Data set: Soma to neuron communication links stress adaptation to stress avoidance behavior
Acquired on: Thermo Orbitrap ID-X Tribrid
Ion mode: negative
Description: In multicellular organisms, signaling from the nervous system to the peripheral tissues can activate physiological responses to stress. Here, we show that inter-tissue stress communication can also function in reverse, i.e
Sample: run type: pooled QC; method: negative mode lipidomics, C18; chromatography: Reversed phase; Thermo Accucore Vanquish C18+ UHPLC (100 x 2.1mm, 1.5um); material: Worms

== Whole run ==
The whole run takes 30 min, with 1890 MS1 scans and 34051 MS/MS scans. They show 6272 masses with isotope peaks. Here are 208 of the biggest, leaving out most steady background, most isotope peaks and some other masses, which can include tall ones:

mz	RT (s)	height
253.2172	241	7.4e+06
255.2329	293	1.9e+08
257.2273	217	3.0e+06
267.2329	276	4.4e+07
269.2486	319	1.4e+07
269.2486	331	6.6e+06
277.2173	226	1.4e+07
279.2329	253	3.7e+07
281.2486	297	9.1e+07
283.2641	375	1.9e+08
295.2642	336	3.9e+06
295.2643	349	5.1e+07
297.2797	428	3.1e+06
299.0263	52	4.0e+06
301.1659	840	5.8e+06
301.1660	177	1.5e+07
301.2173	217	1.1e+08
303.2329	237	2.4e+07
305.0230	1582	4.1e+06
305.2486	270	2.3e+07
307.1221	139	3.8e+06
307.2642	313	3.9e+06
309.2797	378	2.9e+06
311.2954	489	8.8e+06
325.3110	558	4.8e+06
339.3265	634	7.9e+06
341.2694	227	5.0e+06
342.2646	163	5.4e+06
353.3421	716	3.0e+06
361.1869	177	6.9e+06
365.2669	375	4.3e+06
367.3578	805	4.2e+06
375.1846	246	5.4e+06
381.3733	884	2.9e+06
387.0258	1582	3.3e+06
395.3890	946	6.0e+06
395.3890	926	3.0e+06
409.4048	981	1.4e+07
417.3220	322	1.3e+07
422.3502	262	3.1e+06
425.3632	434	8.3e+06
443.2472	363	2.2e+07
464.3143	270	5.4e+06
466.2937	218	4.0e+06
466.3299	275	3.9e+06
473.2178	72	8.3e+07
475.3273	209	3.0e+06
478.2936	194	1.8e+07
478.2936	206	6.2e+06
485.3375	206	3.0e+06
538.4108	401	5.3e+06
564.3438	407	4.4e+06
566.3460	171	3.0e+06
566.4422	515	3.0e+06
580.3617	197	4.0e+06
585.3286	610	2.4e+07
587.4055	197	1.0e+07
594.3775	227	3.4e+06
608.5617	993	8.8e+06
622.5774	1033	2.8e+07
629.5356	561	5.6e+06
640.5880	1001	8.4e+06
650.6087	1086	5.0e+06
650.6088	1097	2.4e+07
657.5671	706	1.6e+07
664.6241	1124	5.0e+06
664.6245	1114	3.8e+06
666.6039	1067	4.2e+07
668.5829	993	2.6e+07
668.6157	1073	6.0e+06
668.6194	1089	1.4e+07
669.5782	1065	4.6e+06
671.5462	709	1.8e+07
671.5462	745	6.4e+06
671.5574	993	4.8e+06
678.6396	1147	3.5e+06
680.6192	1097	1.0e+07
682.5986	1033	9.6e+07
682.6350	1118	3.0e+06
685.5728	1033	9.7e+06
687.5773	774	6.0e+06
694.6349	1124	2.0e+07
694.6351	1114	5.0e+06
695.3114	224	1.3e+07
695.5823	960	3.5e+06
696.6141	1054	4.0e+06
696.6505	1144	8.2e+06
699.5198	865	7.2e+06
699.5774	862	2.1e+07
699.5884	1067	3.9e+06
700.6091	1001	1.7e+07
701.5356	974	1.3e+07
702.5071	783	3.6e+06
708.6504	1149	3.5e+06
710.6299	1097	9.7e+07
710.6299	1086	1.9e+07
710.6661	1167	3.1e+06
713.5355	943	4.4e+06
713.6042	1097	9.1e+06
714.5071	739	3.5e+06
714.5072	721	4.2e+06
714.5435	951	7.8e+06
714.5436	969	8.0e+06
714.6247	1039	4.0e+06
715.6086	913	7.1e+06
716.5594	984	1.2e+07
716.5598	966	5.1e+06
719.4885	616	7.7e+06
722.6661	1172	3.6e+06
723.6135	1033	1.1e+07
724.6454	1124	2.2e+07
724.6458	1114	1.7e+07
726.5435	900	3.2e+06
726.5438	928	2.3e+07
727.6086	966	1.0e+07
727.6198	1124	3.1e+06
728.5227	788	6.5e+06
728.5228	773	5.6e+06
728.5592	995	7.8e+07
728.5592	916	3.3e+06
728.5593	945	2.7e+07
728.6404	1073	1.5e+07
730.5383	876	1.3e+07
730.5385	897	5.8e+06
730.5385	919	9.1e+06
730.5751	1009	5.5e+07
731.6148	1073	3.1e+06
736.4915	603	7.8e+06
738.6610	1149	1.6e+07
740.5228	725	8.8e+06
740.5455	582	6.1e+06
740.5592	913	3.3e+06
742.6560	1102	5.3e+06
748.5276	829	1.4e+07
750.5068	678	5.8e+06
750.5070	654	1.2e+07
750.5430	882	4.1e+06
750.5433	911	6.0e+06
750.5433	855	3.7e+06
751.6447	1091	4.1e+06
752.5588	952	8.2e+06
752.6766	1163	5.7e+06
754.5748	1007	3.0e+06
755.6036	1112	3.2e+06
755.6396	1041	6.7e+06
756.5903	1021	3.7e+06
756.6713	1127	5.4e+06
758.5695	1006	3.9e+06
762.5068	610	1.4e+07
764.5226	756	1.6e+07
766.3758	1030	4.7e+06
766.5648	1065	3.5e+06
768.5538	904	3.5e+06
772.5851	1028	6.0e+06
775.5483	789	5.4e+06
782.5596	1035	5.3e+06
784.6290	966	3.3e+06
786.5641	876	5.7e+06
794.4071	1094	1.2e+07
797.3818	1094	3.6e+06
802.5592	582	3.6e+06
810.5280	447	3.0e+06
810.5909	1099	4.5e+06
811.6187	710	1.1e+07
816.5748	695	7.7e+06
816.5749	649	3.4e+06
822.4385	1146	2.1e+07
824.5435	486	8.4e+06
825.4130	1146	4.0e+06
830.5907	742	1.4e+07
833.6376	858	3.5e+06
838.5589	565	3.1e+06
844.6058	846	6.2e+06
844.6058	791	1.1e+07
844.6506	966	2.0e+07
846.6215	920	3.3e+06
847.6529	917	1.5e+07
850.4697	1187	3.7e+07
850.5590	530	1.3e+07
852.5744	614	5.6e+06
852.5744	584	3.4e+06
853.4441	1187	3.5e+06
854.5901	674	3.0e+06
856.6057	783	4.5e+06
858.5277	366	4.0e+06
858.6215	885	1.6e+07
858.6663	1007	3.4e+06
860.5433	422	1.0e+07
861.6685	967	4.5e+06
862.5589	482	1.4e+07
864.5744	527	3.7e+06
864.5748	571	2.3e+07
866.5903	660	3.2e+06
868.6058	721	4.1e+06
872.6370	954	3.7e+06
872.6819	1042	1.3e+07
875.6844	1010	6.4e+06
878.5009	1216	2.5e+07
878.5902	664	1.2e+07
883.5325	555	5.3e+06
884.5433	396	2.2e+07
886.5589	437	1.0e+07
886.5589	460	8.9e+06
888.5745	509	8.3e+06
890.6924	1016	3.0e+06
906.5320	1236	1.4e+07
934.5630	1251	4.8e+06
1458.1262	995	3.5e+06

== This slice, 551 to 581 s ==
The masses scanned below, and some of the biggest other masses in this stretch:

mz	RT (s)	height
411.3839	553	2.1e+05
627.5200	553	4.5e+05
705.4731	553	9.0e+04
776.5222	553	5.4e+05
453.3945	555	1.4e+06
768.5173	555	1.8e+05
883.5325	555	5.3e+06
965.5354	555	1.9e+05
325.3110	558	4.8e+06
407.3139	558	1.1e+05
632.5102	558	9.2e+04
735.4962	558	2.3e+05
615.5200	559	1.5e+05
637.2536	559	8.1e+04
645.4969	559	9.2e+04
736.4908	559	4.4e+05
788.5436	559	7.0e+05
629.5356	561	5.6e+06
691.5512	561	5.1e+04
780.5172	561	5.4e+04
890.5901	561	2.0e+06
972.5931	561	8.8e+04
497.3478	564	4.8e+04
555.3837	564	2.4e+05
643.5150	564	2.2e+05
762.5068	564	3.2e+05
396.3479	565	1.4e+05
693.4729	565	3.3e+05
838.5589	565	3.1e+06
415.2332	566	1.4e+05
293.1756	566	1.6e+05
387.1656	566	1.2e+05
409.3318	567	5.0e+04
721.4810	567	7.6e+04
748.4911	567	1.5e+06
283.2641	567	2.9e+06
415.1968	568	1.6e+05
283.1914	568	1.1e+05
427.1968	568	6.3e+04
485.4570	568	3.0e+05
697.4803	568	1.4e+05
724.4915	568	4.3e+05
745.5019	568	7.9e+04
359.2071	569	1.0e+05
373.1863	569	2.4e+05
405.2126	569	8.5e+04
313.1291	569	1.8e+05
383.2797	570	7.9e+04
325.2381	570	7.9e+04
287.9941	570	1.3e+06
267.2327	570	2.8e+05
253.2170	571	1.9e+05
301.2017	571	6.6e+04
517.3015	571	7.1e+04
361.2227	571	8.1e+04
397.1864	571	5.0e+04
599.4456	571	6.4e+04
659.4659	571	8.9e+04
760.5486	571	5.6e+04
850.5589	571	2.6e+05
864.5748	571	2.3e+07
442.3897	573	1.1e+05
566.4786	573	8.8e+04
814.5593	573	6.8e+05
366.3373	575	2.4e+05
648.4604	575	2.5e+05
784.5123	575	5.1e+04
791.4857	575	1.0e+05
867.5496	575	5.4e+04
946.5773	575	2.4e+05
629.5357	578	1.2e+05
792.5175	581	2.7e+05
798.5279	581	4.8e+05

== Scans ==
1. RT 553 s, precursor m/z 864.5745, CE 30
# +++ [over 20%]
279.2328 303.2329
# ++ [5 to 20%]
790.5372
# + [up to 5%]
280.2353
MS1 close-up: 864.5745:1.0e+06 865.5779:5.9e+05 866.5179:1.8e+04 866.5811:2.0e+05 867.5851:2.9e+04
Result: phosphatidylcholine; PC 18:2_20:4; C46H80NO8P; [M+CH3COO]-.
Fragment ions:
- 279.2328 C18H31O2-
- 303.2329 C20H31O2-
- 790.5372 C45H77NO8P- loss of C3H6O2

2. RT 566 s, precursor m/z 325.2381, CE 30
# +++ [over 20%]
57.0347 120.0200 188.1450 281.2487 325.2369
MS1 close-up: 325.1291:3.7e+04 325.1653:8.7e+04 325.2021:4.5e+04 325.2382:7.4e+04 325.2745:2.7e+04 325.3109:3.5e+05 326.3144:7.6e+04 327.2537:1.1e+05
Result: The ion is C19H33O4-. (p = 0.93).
Fragment ions:
- 57.0347 C3H5O-
- 281.2487 C18H33O2- loss of CO2
- 325.2369 C19H33O4- precursor

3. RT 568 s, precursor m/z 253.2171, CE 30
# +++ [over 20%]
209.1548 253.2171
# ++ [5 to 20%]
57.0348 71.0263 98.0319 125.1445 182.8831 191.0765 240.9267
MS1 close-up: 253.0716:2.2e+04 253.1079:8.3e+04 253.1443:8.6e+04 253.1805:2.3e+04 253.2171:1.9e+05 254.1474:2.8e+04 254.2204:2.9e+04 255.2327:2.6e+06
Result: The ion is C16H29O2-. May be an in-source fragment. (p = 0.97).
Fragment ions:
- 57.0348 C3H5O-
- 209.1548 C13H21O2- loss of C3H8
- 253.2171 C16H29O2- precursor

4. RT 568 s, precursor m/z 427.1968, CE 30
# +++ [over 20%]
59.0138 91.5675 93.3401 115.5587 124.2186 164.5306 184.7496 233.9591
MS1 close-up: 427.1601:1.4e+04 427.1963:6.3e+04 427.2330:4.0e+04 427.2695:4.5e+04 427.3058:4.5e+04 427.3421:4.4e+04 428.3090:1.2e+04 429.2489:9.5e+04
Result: Best ion formula, uncertain: C21H31O9-. Another ion of the same compound would help confirm this. Some main peaks are unassigned, so the spectrum may be mixed. The spectrum may be mixed.

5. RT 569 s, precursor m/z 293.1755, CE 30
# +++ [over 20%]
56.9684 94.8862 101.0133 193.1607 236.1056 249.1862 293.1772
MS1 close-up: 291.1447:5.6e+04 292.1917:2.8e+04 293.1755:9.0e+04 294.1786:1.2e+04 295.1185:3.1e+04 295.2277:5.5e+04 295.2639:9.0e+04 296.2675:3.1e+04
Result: The ion is C17H25O4-. (p = 0.93).
Fragment ions:
- 193.1607 C13H21O-
- 236.1056 C13H16O4-•
- 249.1862 C16H25O2- loss of CO2
- 293.1772 C17H25O4- precursor

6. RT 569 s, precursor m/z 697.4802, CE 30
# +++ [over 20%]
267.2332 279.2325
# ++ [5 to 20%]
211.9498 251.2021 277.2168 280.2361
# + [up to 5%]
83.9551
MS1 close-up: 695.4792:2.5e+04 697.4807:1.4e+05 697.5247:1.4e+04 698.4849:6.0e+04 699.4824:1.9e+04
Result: Ion C39H70O8P-, likely [M-H]- of C39H71O8P; structure open. (p = 0.99). Likely class: Glycerophospholipids.
Fragment ions:
- 251.2021 C16H27O2-
- 267.2332 C17H31O2-
- 277.2168 C18H29O2-
- 279.2325 C18H31O2-
Chance of each structure for C39H71O8P [M-H]-:
- CCCCCC=CCC=CCCCCCCCC(=O)OC(COC(=O)CCCCCCCC=CCCCCCCC)COP(=O)(O)OC: 0.44
- CCC=CCC=CCC=CCCCCCCCCCC(=O)OC(COC(=O)CCCCCCCCCCCCCC)COP(=O)(O)OC: 0.07
- CCCCC=CCC=CCCCCCCCC(=O)OC(COC(=O)CCCCCCCC=CCCCCCCCC)COP(=O)(O)OC: 0.04
- other: 0.45

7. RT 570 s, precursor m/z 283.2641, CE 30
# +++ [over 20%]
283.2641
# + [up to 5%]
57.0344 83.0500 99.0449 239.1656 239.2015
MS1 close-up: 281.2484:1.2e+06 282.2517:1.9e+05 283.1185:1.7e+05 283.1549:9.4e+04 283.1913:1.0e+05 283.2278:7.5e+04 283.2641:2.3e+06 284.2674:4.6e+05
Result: The ion is C18H35O2-. (p = 1.00). Likely class: Fatty Acyls. May be an in-source fragment.
Fragment ions:
- 57.0344 C3H5O-
- 83.0500 C5H7O-
- 99.0449 C5H7O2-
- 239.2015 C15H27O2- loss of C3H8
- 283.2641 C18H35O2- precursor

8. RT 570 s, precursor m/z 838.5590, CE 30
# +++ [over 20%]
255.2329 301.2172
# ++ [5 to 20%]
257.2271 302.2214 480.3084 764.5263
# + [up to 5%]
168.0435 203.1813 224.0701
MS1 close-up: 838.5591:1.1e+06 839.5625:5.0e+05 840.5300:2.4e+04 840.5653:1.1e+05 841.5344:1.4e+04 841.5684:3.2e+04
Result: Lipid: PC 16:0_20:5 (C44H78NO8P, [M+CH3COO]-). Double-bond positions are not determined.
Fragment ions:
- 168.0435 C4H11NO4P-
- 203.1813 C15H23-
- 224.0701 C7H15NO5P-
- 255.2329 C16H31O2-
- 257.2271 C19H29-
- 301.2172 C20H29O2-
- 480.3084 C23H47NO7P-

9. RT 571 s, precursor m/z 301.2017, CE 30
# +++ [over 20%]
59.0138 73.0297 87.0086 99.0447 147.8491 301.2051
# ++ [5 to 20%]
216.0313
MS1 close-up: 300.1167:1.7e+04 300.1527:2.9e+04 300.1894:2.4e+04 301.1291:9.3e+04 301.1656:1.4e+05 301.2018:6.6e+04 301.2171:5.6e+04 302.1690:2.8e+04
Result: Best ion formula, uncertain: C16H29O5-. (p = 0.82) The spectrum may be mixed.
Fragment ions:
- 59.0138 C2H3O2-
- 73.0297 C3H5O2-
- 87.0086 C3H3O3-
- 99.0447 C5H7O2-
- 301.2051 C16H29O5- precursor

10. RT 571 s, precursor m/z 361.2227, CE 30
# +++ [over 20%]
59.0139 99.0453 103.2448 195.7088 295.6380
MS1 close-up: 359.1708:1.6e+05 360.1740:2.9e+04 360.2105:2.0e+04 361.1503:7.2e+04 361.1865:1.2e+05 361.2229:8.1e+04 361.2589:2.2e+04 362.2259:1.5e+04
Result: The ion is C18H33O7-. (p = 0.97) The spectrum may be mixed.
Fragment ions:
- 59.0139 C2H3O2-
- 99.0453 C5H7O2-

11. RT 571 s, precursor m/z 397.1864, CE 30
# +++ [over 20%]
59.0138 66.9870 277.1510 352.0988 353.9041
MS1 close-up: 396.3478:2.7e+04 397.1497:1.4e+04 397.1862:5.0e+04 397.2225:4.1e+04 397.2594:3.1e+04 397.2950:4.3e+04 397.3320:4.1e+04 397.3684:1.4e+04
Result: Best ion formula, uncertain: C20H29O8-. Another ion of the same compound would help confirm this. Some main peaks are unassigned, so the spectrum may be mixed. The spectrum may be mixed.

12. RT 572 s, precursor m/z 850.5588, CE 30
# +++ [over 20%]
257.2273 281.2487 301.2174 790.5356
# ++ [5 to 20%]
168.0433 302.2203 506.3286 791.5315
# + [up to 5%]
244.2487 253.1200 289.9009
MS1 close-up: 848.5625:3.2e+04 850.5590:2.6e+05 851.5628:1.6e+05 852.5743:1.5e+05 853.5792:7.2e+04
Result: The fragments point to phosphatidylcholine: PC 18:1_20:5, C46H80NO8P, [M+HCOO]-.
Fragment ions:
- 168.0433 C4H11NO4P-
- 253.1200 C10H22O5P-
- 257.2273 C19H29-
- 281.2487 C18H33O2-
- 301.2174 C20H29O2-

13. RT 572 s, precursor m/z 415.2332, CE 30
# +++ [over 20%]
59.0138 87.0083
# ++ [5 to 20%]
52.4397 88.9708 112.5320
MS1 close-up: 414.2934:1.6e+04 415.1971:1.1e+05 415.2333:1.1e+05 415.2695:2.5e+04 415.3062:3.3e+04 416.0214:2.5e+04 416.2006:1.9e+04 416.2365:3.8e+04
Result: The ion is C21H35O8-. (p = 0.93) The spectrum may be mixed.
Fragment ions:
- 59.0138 C2H3O2-
- 87.0083 C3H3O3-

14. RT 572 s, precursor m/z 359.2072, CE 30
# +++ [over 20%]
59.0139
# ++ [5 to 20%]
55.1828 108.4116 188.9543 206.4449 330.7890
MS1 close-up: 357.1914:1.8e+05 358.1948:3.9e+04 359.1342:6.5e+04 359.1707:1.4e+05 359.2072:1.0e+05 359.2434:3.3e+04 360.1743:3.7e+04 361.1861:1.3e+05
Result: Best ion formula, uncertain: C18H31O7-. (p = 0.85) The spectrum may be mixed.
Fragment ions:
- 59.0139 C2H3O2-

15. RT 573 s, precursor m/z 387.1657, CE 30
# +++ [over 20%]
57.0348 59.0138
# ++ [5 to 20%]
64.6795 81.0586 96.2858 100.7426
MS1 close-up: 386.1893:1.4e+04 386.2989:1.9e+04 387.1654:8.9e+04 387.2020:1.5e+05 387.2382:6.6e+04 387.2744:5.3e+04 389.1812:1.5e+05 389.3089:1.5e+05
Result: Best ion formula, uncertain: C18H27O9-. (p = 0.77) The spectrum may be mixed.
Fragment ions:
- 57.0348 C3H5O-
- 59.0138 C2H3O2-

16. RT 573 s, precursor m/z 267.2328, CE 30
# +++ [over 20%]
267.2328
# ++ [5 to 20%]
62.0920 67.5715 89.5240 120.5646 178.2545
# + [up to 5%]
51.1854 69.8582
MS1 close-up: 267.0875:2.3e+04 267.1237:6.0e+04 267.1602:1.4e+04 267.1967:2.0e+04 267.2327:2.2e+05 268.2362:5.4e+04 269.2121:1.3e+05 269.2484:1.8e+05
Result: The ion is C17H31O2-. This scan alone may not settle the call.

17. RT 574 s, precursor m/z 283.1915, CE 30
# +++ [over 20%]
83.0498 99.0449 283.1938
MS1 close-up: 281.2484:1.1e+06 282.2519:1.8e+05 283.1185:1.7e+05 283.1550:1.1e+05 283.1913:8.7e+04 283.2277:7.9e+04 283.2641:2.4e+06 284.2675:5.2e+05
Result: The ion is C16H27O4-. (p = 0.99).
Fragment ions:
- 83.0498 C5H7O-
- 99.0449 C5H7O2-
- 283.1938 C16H27O4- precursor

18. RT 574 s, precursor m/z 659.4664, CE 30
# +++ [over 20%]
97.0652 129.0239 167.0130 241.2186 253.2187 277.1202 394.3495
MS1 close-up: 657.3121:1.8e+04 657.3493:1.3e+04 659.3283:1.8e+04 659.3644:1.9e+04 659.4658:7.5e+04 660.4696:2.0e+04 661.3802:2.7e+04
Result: Best ion formula, uncertain: C36H68O8P-. This scan alone may not settle the call.

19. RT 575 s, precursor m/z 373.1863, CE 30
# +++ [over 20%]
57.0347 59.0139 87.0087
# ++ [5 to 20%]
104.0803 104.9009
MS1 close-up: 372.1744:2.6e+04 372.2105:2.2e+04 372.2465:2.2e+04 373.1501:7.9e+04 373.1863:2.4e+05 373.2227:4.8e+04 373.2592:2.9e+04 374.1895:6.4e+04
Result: The ion is C18H29O8-. (p = 0.91).
Fragment ions:
- 57.0347 C3H5O-
- 59.0139 C2H3O2-
- 87.0087 C3H3O3-

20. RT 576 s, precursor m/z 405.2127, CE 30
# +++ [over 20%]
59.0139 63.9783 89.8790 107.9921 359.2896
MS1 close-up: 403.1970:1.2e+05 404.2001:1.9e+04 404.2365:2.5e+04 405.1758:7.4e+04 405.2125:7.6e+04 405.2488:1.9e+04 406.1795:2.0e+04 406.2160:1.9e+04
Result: Best ion formula, uncertain: C19H33O9-. This scan alone may not settle the call. Some main peaks are unassigned, so the spectrum may be mixed. The spectrum may be mixed.

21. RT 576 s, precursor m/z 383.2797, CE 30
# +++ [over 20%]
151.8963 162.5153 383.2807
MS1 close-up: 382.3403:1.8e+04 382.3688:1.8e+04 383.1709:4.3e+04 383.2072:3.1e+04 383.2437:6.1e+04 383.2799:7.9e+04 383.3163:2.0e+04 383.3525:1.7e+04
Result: Best ion formula, uncertain: C22H39O5-. This scan alone may not settle the call. The spectrum may be mixed.

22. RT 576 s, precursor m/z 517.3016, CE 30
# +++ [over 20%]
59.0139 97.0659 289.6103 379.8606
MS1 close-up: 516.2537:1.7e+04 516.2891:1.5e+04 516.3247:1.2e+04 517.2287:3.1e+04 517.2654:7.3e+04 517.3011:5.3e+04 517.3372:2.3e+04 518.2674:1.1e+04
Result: Best ion formula, uncertain: C26H45O10-. Another ion of the same compound would help confirm this. (p = 0.72) The spectrum may be mixed.
Fragment ions:
- 59.0139 C2H3O2-
- 97.0659 C6H9O-

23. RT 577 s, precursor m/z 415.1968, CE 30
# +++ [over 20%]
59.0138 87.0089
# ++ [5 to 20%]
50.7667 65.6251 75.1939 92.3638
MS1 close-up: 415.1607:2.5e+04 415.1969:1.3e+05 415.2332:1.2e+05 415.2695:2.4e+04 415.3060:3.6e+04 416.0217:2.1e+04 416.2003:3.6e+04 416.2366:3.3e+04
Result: The ion is C20H31O9-. (p = 0.96) The spectrum may be mixed.
Fragment ions:
- 59.0138 C2H3O2-
- 87.0089 C3H3O3-

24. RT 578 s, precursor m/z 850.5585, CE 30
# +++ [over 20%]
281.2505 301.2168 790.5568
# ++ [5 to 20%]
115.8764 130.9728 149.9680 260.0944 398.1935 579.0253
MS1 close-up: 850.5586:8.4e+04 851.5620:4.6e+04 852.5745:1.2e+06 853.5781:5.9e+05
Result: Tentatively the lipid PC 38:6 (C46H80NO8P, [M+HCOO]-).

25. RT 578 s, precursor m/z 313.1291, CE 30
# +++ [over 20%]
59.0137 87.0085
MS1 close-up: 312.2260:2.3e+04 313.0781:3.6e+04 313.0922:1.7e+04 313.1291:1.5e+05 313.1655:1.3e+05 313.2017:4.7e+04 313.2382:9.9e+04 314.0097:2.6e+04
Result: Best ion formula, uncertain: C15H21O7-. (p = 0.56) The spectrum may be mixed.
Fragment ions:
- 59.0137 C2H3O2-
- 87.0085 C3H3O3-

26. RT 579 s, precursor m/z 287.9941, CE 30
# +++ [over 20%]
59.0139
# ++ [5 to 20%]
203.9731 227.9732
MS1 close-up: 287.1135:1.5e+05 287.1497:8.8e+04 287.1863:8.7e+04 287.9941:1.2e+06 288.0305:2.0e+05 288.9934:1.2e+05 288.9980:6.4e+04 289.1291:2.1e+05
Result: Precursor loses C2H4O2 to 227.9732. Candidate ion formulas, none certain: C8H8N3O5P2-, score 0.64. If right, neutral C8H9N3O5P2, [M-H]-. Assuming C8H8N3O5P2-: peaks explained: 227.9732 C6H4N3O3P2-, 203.9731 C4H4N3O3P2-, 59.0139 C2H3O2-.

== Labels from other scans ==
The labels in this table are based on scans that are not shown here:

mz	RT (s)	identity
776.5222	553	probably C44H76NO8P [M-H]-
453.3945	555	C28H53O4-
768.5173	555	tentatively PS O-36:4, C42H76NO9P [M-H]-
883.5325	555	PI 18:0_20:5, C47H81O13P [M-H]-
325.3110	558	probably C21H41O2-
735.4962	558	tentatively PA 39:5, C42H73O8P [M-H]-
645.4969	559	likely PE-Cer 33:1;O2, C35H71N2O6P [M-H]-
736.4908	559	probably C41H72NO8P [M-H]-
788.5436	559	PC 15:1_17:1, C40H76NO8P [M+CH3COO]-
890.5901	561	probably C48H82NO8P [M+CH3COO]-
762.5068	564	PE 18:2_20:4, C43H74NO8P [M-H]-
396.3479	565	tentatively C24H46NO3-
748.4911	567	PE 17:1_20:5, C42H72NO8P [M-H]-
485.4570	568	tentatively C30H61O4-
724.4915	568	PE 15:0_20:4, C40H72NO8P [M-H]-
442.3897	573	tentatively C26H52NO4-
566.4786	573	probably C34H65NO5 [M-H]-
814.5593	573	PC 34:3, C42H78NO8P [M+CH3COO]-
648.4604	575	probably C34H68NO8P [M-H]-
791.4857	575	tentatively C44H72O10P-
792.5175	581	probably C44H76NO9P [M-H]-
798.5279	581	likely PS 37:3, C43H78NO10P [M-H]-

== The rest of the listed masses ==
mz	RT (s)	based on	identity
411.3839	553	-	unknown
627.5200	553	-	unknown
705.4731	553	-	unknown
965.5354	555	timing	probably [M-H+CH3COONa]- of the molecule that gives 883.5325 (PI 18:0_20:5)
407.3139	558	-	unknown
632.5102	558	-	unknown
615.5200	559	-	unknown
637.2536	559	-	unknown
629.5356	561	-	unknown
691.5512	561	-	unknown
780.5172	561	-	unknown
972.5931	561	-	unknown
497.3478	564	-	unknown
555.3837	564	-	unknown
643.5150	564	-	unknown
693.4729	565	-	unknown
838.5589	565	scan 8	PC 16:0_20:5, C44H78NO8P [M+CH3COO]-
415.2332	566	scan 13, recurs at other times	C21H35O8- (the spectrum may be mixed) (perhaps background, or a peak's tail)
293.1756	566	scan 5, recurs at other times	C17H25O4- (perhaps background, or a peak's tail)
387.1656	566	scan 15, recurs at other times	tentatively C18H27O9- (the spectrum may be mixed) (perhaps background, or a peak's tail)
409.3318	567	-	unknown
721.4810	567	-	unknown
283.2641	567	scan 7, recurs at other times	C18H35O2- (perhaps background, or a peak's tail)
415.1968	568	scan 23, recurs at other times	C20H31O9- (the spectrum may be mixed) (perhaps background, or a peak's tail)
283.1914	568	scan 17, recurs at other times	C16H27O4- (perhaps background, or a peak's tail)
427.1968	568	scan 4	tentatively C21H31O9- (the spectrum may be mixed)
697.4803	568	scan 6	probably C39H71O8P [M-H]-
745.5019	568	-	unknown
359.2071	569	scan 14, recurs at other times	tentatively C18H31O7- (the spectrum may be mixed) (perhaps background, or a peak's tail)
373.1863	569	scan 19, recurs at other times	C18H29O8- (perhaps background, or a peak's tail)
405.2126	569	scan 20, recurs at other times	tentatively C19H33O9- (the spectrum may be mixed) (perhaps background, or a peak's tail)
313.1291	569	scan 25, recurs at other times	tentatively C15H21O7- (the spectrum may be mixed) (perhaps background, or a peak's tail)
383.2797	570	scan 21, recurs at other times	tentatively C22H39O5- (the spectrum may be mixed) (perhaps background, or a peak's tail)
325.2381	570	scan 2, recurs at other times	C19H33O4- (perhaps background, or a peak's tail)
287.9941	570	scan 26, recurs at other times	unknown (perhaps background, or a peak's tail)
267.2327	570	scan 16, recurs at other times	probably C17H31O2- (perhaps background, or a peak's tail)
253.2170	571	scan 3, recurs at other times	C16H29O2- (perhaps background, or a peak's tail)
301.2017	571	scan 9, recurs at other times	tentatively C16H29O5- (the spectrum may be mixed) (perhaps background, or a peak's tail)
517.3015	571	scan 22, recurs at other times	tentatively C26H45O10- (the spectrum may be mixed) (perhaps background, or a peak's tail)
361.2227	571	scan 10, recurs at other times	C18H33O7- (the spectrum may be mixed) (perhaps background, or a peak's tail)
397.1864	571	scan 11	tentatively C20H29O8- (the spectrum may be mixed)
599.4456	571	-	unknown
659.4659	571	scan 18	tentatively C36H68O8P-
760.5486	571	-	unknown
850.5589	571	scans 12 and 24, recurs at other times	PC 18:1_20:5, C46H80NO8P [M+HCOO]- (perhaps background, or a peak's tail)
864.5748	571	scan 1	PC 18:2_20:4, C46H80NO8P [M+CH3COO]-
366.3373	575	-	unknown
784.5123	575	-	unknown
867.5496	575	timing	probably [M+NO3]- of the molecule that gives 864.5748 (PC 18:2_20:4)
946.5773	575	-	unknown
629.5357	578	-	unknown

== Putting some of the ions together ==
- At 555 s, 2 masses probably come from one molecule, PI 18:0_20:5 (C47H81O13P): 883.5325 [M-H]- and 965.5354 [M-H+CH3COONa]-.
- At 571 s, 2 masses probably come from one molecule, PC 18:2_20:4 (C46H80NO8P): 864.5748 [M+CH3COO]- and 867.5496 [M+NO3]-.